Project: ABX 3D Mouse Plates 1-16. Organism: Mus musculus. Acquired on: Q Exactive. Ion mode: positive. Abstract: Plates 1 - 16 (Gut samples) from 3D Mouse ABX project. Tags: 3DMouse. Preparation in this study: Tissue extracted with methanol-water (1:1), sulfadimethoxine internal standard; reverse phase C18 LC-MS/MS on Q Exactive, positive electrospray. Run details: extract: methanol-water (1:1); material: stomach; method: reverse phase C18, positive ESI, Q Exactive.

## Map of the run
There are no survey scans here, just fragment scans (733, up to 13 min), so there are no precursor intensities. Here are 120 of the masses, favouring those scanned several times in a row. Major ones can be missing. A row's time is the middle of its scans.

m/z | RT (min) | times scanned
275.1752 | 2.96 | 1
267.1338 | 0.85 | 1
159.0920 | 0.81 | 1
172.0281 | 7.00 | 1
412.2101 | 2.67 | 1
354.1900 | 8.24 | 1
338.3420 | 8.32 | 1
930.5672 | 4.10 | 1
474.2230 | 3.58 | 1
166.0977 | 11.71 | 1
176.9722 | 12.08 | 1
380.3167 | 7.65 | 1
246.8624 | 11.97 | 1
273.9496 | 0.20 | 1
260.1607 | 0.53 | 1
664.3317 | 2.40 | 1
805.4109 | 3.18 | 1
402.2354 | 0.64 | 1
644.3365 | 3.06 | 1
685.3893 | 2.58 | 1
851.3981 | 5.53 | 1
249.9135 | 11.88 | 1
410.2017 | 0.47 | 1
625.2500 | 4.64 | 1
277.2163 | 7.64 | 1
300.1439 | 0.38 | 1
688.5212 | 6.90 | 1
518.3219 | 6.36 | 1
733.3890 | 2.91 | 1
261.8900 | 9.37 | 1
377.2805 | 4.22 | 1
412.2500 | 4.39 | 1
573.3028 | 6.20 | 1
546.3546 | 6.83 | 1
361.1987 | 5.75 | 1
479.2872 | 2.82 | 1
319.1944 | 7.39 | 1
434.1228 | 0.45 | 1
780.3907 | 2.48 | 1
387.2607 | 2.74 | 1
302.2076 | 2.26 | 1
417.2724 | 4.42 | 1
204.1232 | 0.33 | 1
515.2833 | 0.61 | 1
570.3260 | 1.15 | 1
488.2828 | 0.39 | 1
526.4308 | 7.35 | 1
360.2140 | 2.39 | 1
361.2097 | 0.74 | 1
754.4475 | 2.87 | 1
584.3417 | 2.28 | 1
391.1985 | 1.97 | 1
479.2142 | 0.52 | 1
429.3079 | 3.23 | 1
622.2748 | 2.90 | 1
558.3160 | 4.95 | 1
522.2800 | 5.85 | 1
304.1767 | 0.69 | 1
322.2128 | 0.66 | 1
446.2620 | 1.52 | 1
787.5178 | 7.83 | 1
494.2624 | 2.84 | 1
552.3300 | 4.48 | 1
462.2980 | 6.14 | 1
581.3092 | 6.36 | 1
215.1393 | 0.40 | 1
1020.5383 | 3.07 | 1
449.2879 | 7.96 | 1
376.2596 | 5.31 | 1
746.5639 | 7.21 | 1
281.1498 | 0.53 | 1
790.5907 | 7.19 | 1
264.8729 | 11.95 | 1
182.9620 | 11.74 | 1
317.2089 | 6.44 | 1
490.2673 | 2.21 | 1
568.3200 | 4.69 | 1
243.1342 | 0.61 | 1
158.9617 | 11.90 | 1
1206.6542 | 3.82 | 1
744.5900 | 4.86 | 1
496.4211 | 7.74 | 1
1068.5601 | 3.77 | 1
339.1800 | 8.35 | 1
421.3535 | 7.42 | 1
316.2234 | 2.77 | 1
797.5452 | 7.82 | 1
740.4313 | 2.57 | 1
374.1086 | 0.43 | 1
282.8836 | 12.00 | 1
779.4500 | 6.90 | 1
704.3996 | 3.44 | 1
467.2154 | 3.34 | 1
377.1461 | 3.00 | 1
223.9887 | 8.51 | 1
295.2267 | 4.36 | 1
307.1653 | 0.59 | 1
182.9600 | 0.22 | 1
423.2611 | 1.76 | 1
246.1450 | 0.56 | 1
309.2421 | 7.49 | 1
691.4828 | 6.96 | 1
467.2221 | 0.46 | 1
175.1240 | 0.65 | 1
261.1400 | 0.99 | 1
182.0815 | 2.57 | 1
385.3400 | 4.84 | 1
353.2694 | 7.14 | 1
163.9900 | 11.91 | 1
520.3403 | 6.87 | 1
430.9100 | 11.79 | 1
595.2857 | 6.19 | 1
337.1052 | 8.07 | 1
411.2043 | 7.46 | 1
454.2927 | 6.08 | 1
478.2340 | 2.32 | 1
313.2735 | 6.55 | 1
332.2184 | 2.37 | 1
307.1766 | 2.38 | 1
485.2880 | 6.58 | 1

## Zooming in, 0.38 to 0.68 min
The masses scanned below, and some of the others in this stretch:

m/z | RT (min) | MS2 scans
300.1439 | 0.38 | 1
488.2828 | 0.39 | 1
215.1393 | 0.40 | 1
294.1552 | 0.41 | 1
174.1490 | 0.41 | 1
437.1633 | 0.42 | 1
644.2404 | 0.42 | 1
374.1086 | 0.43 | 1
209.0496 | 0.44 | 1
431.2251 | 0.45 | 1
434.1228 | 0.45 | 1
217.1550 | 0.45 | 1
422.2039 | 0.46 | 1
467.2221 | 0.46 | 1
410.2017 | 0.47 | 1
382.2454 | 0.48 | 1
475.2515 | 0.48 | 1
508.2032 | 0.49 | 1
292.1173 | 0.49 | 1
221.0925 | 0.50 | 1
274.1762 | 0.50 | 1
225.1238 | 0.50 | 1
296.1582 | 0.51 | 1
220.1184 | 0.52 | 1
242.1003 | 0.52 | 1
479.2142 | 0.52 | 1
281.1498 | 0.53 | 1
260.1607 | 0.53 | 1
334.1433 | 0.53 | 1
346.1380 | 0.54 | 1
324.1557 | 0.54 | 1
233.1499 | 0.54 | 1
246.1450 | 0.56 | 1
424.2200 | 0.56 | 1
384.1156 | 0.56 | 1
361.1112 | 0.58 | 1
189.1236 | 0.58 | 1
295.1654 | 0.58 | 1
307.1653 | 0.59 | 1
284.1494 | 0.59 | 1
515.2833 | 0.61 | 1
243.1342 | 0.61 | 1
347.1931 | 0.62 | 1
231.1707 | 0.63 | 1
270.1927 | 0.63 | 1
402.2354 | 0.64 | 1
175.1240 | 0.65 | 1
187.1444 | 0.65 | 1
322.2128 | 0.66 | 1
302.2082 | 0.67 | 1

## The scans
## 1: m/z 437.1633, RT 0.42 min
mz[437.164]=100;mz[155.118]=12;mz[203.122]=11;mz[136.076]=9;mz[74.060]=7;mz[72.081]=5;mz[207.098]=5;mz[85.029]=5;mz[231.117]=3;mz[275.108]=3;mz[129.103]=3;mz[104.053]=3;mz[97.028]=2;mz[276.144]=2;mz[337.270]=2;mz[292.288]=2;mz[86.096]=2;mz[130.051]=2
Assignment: Low-mass fragments fit 155.118 C8H15N2O+, 130.051 C5H8NO3+, 129.103 C6H13N2O+, 86.096 C5H12N+, 85.029 C4H5O2+, 74.060 C3H8NO+, 72.081 C4H10N+.

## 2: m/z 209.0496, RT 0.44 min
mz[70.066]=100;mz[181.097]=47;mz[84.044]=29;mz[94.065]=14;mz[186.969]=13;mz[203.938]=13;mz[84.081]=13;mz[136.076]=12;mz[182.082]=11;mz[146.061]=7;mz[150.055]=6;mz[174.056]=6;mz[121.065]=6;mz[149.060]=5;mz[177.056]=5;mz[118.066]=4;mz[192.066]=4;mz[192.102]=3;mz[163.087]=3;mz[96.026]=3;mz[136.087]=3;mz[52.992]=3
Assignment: Low-mass fragments fit 136.076 C8H10NO+, 94.065 C6H8N+, 70.066 C4H8N+.

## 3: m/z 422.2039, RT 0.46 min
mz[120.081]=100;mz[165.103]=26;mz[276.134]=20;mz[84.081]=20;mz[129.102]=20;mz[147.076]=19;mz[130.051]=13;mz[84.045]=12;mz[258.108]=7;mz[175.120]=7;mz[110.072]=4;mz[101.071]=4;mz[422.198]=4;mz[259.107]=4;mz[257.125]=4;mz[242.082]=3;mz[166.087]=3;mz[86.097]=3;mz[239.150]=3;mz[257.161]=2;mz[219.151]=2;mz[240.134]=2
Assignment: [M+H]+ of C19H27N5O6; probably Phe-Gln-Gln, NC(=O)CCC(NC(=O)C(CCC(N)=O)NC(=O)C(N)Cc1ccccc1)C(=O)O or a near isomer. Likely class: Polypeptides.
Assigned peaks:
276.134 C14H18N3O3+
258.108 C10H16N3O5+
175.120 C6H15N4O2+
165.103 C9H13N2O+
147.076 C5H11N2O3+
130.051 C5H8NO3+
129.102 C6H13N2O+
120.081 C8H10N+
110.072 C5H8N3+
84.081 C5H10N+
84.045 C4H6NO+

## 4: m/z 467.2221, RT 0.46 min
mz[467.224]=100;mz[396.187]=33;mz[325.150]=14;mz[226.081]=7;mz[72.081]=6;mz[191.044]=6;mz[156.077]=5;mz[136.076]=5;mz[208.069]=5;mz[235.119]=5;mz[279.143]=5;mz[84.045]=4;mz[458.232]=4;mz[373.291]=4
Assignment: Likely formula C18H32N6O7 ([M+Na]+, ion C18H32N6NaO7+). Another ion of the same compound would help confirm this.
Assigned peaks:
467.224 precursor
235.119 C11H15N4O2+
226.081 C7H13N3NaO4+
208.069 C7H11N3NaO3+
156.077 C6H10N3O2+
136.076 C8H10NO+
84.045 C4H6NO+
72.081 C4H10N+

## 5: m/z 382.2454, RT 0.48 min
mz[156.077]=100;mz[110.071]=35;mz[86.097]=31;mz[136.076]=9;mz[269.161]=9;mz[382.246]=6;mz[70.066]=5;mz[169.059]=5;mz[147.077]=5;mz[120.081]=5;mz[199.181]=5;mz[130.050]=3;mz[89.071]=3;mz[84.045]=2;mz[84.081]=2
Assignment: [M+H]+ of C18H31N5O4; a weak lead is CCC(C)C(NC(=O)C(N)CC(C)C)C(=O)NC(Cc1cnc[nH]1)C(=O)O or something close to it.
Assigned peaks:
382.246 precursor
269.161 C12H21N4O3+
199.181 C11H23N2O+
156.077 C6H10N3O2+
147.077 C5H11N2O3+
136.076 C8H10NO+
120.081 C8H10N+
110.071 C5H8N3+
86.097 C5H12N+
70.066 C4H8N+

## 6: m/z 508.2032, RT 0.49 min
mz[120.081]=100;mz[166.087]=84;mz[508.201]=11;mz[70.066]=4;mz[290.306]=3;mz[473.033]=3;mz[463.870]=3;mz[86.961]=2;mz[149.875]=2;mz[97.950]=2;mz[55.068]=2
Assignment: Low-mass fragments fit 120.081 C8H10N+. Candidate ion formulas, none certain: C21H34NO13+, score 0.86. Top candidate: [M+NH4]+ of C21H30O13.

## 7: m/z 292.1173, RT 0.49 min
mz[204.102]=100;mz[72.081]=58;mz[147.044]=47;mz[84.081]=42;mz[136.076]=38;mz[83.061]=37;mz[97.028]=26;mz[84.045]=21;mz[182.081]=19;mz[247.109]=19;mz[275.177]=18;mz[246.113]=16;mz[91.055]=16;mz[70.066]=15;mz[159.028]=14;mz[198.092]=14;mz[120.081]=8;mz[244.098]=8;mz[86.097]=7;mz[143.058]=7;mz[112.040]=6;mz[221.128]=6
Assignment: Tentative composition C15H18NO5+. This scan alone may not settle the call.
Assigned peaks:
246.113 C14H16NO3+ (CH2O2 lost)
244.098 C14H14NO3+ (CH4O2 lost)
204.102 C12H14NO2+ (C3H4O3 lost)
198.092 C13H12NO+ (C2H6O4 lost)
182.081 C9H12NO3+
159.028 C6H7O5+
147.044 C9H7O2+
136.076 C8H10NO+
120.081 C8H10N+
112.040 C5H6NO2+
97.028 C5H5O2+
91.055 C7H7+
86.097 C5H12N+
84.081 C5H10N+
84.045 C4H6NO+
72.081 C4H10N+
70.066 C4H8N+

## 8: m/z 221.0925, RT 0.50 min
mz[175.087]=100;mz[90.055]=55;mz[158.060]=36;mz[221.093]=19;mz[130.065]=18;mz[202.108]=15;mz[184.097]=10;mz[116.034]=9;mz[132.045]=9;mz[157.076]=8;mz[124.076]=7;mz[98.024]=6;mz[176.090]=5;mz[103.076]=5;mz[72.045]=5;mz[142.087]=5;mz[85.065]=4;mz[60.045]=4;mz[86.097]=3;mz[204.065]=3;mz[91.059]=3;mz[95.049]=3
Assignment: Tentatively Oxindolylalanine, NC(CC1C(=O)Nc2ccccc21)C(=O)O (C11H12N2O3, [M+H]+).
Ranked candidates for C11H12N2O3 [M+H]+:
Oxindolylalanine, NC(CC1C(=O)Nc2ccccc21)C(=O)O: 0.56
2-(3-amino-2-oxo-3,4-dihydro-1H-quinolin-4-yl)acetic acid, NC1C(=O)Nc2ccccc2C1CC(=O)O: 0.04
2-amino-3-(3-hydroxyindol-3-yl)propanoic acid, NC(CC1(O)C=Nc2ccccc21)C(=O)O: 0.04
O=C(O)C1CC2(O)c3ccccc3NC2N1: 0.04
none of these: 0.32
Assigned peaks:
221.093 precursor
175.087 C10H11N2O+ (CH2O2 lost)
158.060 C10H8NO+ (CH5NO2 lost)
157.076 C10H9N2+ (CH2O2 + H2O lost)
132.045 C8H6NO+ (C3H7NO2 lost)
130.065 C9H8N+ (C2H5NO3 lost)
124.076 C7H10NO+ (C4H3NO2 lost)
116.034 C4H6NO3+
98.024 C4H4NO2+
90.055 C3H8NO2+
72.045 C3H6NO+

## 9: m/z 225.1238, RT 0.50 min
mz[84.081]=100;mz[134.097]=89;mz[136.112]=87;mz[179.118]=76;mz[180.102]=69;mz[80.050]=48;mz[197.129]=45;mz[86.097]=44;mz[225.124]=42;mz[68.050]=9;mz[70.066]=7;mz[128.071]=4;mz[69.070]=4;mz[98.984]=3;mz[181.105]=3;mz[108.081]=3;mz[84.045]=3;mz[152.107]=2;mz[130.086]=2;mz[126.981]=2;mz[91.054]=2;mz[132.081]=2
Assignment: The ion is C11H17N2O3+.
Assigned peaks:
225.124 precursor
197.129 C10H17N2O2+ (CO lost)
180.102 C10H14NO2+ (CH3NO lost)
179.118 C10H15N2O+ (CH2O2 lost)
136.112 C9H14N+ (C2H3NO3 lost)
134.097 C9H12N+ (C2H5NO3 lost)
86.097 C5H12N+
84.081 C5H10N+
80.050 C5H6N+
70.066 C4H8N+
68.050 C4H6N+

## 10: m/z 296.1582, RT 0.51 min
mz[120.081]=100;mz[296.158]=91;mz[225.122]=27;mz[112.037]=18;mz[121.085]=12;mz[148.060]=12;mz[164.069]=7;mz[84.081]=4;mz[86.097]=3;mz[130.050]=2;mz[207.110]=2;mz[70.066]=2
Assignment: Likely formula C12H23N3O4 ([M+Na]+, ion C12H23N3NaO4+).
Assigned peaks:
296.158 precursor
225.122 C9H18N2NaO3+ (C3H5NO lost)
164.069 C7H11NNaO2+
148.060 C5H10NO4+
120.081 C8H10N+
112.037 C3H7NNaO2+

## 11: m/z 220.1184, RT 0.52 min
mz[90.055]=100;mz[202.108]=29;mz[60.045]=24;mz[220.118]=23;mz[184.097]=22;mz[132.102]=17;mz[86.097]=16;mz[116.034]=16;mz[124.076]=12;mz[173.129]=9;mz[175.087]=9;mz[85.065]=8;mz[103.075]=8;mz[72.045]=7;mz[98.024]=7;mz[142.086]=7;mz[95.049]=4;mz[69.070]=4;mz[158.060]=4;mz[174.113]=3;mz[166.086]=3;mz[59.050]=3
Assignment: pantothenic acid, C9H17NO5, [M+H]+, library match (level 2). SMILES CC(C)(CO)C(O)C(=O)NCCC(=O)O.
Assigned peaks:
220.118 precursor
202.108 C9H16NO4+ (H2O lost)
184.097 C9H14NO3+ (2 H2O lost)
174.113 C8H16NO3+ (CH2O2 lost)
166.086 C9H12NO2+ (3 H2O lost)
142.086 C7H12NO2+ (C2H6O3 lost)
124.076 C7H10NO+
116.034 C4H6NO3+ (*C(=O)NCCC(=O)O)
103.075 C5H11O2+ (*C(O)C(C)(C)CO)
98.024 C4H4NO2+
95.049 C6H7O+
90.055 C3H8NO2+
86.097 C5H12N+
85.065 C5H9O+
72.045 C3H6NO+
69.070 C5H9+
59.050 C3H7O+

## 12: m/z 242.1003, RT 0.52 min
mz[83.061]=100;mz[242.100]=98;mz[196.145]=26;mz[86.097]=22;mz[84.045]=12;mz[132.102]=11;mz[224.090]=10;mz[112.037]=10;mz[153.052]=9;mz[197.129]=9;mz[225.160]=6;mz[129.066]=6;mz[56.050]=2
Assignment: Appears at about the same time as scan 11, and together they fit one molecule, C9H17NO5, as [M+H]+ there and [M+Na]+ here. The ion is then C9H17NNaO5+.

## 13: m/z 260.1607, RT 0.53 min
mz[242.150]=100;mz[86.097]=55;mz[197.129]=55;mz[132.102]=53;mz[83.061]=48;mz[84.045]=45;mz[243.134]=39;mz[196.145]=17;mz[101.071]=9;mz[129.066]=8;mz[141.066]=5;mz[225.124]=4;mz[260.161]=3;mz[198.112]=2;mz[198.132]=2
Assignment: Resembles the [M+H]+ spectrum of gamma-Glutamylleucine (CC(C)CC(NC(=O)CCC(N)C(=O)O)C(=O)O, m/z 261.1445); the precursor differs by +HN -O. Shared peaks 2, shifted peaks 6. So [M+H]+ of C11H21N3O4. The link is tentative.
Assigned peaks:
260.161 precursor
243.134 C11H19N2O4+ (NH3 lost)
242.150 C11H20N3O3+ (H2O lost)
198.112 C10H16NO3+ (CH6N2O lost)
197.129 C10H17N2O2+ (CH5NO2 lost)
141.066 C6H9N2O2+
132.102 C6H14NO2+
129.066 C5H9N2O2+
101.071 C4H9N2O+
86.097 C5H12N+
84.045 C4H6NO+
83.061 C4H7N2+

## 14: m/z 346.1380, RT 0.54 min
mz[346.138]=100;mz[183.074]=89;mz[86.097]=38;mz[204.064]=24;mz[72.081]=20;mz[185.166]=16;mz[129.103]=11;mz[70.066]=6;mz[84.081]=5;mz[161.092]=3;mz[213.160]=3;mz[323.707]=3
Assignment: Likely formula C15H21N3O5 ([M+Na]+, ion C15H21N3NaO5+). This scan alone may not settle the call.
Ranked candidates for C15H21N3O5 [M+Na]+:
Ser-Ala-Phe, CC(NC(=O)C(N)CO)C(=O)NC(Cc1ccccc1)C(=O)O: 0.11
Ala-Ser-Phe, CC(N)C(=O)NC(CO)C(=O)NC(Cc1ccccc1)C(=O)O: 0.04
none of these: 0.85
Assigned peaks:
346.138 precursor
204.064 C9H11NNaO3+
183.074 C6H12N2NaO3+
129.103 C6H13N2O+
86.097 C5H12N+
84.081 C5H10N+
72.081 C4H10N+
70.066 C4H8N+

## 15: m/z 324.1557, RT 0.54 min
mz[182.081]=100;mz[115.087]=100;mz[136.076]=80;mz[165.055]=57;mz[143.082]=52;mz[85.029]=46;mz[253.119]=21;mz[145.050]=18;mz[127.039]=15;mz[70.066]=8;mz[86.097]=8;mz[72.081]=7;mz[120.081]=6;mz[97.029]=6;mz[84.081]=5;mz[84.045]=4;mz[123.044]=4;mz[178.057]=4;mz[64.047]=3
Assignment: Appears at about the same time as scan 14, and together they fit one molecule, C15H21N3O5, as [M+Na]+ there and [M+H]+ here. [M+H]+ of C15H21N3O5; a weak lead is Ala-Ala-Tyr, CC(N)C(=O)NC(C)C(=O)NC(Cc1ccc(O)cc1)C(=O)O or something close to it.
Assigned peaks:
253.119 C12H17N2O4+ (C3H5NO lost)
182.081 C9H12NO3+
165.055 C9H9O3+
145.050 C6H9O4+
143.082 C6H11N2O2+
136.076 C8H10NO+
127.039 C6H7O3+
123.044 C7H7O2+
120.081 C8H10N+
115.087 C5H11N2O+
97.029 C5H5O2+
86.097 C5H12N+
85.029 C4H5O2+
84.081 C5H10N+
84.045 C4H6NO+
72.081 C4H10N+
70.066 C4H8N+

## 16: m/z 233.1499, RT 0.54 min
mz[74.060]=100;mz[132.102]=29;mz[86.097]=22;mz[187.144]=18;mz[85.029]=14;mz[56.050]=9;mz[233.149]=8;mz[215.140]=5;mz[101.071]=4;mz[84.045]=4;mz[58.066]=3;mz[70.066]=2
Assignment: Likely formula C10H20N2O4 ([M+H]+, ion C10H21N2O4+). Likely class: Carboxylic acids and derivatives.
Assigned peaks:
233.149 precursor
215.140 C10H19N2O3+ (H2O lost)
187.144 C9H19N2O2+ (CH2O2 lost)
132.102 C6H14NO2+
86.097 C5H12N+
85.029 C4H5O2+
74.060 C3H8NO+
56.050 C3H6N+

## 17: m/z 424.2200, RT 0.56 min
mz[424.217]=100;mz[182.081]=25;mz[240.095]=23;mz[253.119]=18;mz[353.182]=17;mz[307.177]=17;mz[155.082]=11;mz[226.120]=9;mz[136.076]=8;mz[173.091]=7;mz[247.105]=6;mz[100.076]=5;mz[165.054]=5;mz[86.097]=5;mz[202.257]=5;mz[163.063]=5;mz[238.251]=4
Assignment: Tentative composition C19H30N5O6+. Another ion of the same compound would help confirm this.
Assigned peaks:
424.217 precursor
353.182 C16H25N4O5+ (C3H5NO lost)
307.177 C15H23N4O3+
253.119 C12H17N2O4+
247.105 C8H15N4O5+
240.095 C5H14N5O6+
226.120 C10H16N3O3+
182.081 C9H12NO3+
165.054 C9H9O3+
163.063 C9H9NO2+•
155.082 C7H11N2O2+
136.076 C8H10NO+
100.076 C5H10NO+
86.097 C5H12N+

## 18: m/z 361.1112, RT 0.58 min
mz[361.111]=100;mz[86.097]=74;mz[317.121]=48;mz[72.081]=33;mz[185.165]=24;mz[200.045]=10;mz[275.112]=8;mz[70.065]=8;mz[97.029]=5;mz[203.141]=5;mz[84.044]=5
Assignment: Neutral losses: CO2 to 317.121, C3H2O3 to 275.112. Low-mass fragments fit 97.029 C5H5O2+, 86.097 C5H12N+, 84.044 C4H6NO+, 72.081 C4H10N+, 70.065 C4H8N+.

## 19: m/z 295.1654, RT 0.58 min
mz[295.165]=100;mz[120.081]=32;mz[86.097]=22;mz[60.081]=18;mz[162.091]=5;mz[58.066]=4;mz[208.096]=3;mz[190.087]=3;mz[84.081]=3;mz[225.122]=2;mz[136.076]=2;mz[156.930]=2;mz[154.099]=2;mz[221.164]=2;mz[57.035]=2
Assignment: The ion is C15H23N2O4+. Likely class: Carboxylic acids and derivatives.
Ranked candidates for C15H23N2O4 [M]+:
CC(C(=O)NC(Cc1ccc(O)cc1)C(=O)O)[N+](C)(C)C (in silico): 0.23
none of these: 0.77
Assigned peaks:
295.165 precursor
208.096 C11H14NO3+ (C4H9NO lost)
190.087 C11H12NO2+
162.091 C10H12NO+
136.076 C8H10NO+
120.081 C8H10N+
86.097 C5H12N+
84.081 C5H10N+
60.081 C3H10N+
58.066 C3H8N+

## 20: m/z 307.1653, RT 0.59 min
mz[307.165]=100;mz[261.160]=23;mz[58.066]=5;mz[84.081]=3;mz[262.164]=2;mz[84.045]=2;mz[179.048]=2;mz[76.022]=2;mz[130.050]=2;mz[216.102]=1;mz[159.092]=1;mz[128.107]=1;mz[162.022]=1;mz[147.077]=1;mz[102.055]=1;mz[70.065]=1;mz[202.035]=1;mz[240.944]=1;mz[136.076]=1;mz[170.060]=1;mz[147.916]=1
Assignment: The ion is C16H23N2O4+. This scan alone may not settle the call.
Assigned peaks:
307.165 precursor
261.160 C15H21N2O2+ (CH2O2 lost)
216.102 C13H14NO2+ (C3H9NO2 lost)
179.048 C13H7O+
159.092 C10H11N2+
130.050 C5H8NO3+
84.081 C5H10N+
84.045 C4H6NO+
58.066 C3H8N+

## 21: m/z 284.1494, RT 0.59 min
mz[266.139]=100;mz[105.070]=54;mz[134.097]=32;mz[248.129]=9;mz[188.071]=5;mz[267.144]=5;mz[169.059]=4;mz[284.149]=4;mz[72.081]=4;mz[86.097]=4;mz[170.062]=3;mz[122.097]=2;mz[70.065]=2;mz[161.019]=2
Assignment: Likely formula C14H21NO5 ([M+H]+, ion C14H22NO5+).
Ranked candidates for C14H21NO5 [M+H]+:
3,4,5,6-tetrahydroxy-2-(2-phenylethylamino)hexanal, O=CC(NCCc1ccccc1)C(O)C(O)C(O)CO: 0.14
OCC1OC(O)(CNCCc2ccccc2)C(O)C1O (in silico): 0.05
OC1COC(O)(CNCCc2ccccc2)C(O)C1O (in silico): 0.05
OCC1(O)OC(CNCCc2ccccc2)C(O)C1O: 0.03
none of these: 0.73
Assigned peaks:
284.149 precursor
266.139 C14H20NO4+ (H2O lost)
248.129 C14H18NO3+ (2 H2O lost)
188.071 C11H10NO2+
134.097 C9H12N+
105.070 C8H9+

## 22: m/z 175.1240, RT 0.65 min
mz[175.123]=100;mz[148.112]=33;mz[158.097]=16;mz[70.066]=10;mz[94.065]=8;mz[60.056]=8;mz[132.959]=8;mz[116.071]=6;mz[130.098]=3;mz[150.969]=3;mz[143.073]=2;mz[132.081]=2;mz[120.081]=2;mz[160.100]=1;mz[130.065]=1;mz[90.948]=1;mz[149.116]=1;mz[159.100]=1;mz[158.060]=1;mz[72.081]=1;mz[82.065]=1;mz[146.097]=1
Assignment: The ion is C11H15N2+. Possibly formed in the source.
Assigned peaks:
175.123 precursor
158.097 C11H12N+ (NH3 lost)
148.112 C10H14N+ (HCN lost)
132.081 C9H10N+ (C2H5N lost)
120.081 C8H10N+ (C3H5N lost)
94.065 C6H8N+ (C5H7N lost)
70.066 C4H8N+

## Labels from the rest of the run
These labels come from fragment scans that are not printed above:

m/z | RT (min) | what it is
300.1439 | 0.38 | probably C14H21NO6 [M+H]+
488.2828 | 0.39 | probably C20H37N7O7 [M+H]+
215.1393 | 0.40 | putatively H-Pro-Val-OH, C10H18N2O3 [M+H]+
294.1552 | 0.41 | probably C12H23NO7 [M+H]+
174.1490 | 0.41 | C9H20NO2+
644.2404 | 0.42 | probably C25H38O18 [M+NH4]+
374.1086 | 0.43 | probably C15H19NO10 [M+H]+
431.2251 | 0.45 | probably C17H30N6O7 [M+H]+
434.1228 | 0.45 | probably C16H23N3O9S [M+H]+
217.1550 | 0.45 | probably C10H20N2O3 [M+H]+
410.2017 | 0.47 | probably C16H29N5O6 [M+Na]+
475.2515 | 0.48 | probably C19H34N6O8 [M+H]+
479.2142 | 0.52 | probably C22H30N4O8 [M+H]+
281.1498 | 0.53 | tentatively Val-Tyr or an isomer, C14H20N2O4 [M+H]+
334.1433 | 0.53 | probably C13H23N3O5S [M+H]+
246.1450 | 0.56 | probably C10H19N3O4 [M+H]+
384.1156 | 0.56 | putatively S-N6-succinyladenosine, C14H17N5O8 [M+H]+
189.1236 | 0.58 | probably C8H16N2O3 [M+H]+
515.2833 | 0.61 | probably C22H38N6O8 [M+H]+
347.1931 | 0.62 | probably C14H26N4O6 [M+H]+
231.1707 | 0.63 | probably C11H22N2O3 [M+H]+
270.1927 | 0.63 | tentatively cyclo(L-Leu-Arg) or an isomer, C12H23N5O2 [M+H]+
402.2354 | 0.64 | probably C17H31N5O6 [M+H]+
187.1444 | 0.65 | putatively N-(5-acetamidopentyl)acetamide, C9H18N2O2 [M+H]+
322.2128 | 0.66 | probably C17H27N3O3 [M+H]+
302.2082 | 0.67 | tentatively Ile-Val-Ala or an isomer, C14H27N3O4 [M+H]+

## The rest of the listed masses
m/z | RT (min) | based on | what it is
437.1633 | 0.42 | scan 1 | no label
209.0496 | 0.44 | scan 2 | no label
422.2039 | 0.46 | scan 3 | likely Phe-Gln-Gln or an isomer, C19H27N5O6 [M+H]+
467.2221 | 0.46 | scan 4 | probably C18H32N6O7 [M+Na]+
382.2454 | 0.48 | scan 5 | tentatively CCC(C)C(NC(=O)C(N)CC(C)C)C(=O)NC(Cc1cnc[nH]1)C(=O)O or an isomer, C18H31N5O4 [M+H]+
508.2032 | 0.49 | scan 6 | no label
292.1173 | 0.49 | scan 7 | tentatively C15H18NO5+
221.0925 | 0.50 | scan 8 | tentatively Oxindolylalanine, C11H12N2O3 [M+H]+
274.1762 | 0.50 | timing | probably [M+H]+ of the molecule that gives 296.1582 (C12H23N3O4)
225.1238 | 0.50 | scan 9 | C11H17N2O3+
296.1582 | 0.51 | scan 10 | probably C12H23N3O4 [M+Na]+
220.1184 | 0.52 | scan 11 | putatively pantothenic acid, C9H17NO5 [M+H]+
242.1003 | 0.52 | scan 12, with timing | probably [M+Na]+ of the molecule that gives 220.1184 (putatively pantothenic acid)
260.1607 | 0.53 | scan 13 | probably C11H21N3O4 [M+H]+
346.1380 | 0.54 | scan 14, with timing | probably [M+Na]+ of the molecule that gives 324.1557 (tentatively Ala-Ala-Tyr or an isomer)
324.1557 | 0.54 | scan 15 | tentatively Ala-Ala-Tyr or an isomer, C15H21N3O5 [M+H]+
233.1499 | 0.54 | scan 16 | probably C10H20N2O4 [M+H]+
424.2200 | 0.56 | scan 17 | tentatively C19H30N5O6+
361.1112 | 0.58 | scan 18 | no label
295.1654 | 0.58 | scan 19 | C15H23N2O4+
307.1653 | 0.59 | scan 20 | probably C16H23N2O4+
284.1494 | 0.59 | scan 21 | probably C14H21NO5 [M+H]+
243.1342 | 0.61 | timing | probably [M+H-NH3]+ of the molecule that gives 260.1607 (C11H21N3O4)
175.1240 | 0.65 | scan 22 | C11H15N2+

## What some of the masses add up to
- At 0.51 min, 2 masses probably come from one molecule, C12H23N3O4: 296.1582 [M+Na]+ and 274.1762 [M+H]+.
- At 0.52 min, 2 masses probably come from one molecule, putatively pantothenic acid (C9H17NO5): 220.1184 [M+H]+ and 242.1003 [M+Na]+.
- At 0.53 min, 2 masses probably come from one molecule, C11H21N3O4: 260.1607 [M+H]+ and 243.1342 [M+H-NH3]+.
- At 0.54 min, 2 masses probably come from one molecule, tentatively Ala-Ala-Tyr or an isomer (C15H21N3O5): 324.1557 [M+H]+ and 346.1380 [M+Na]+.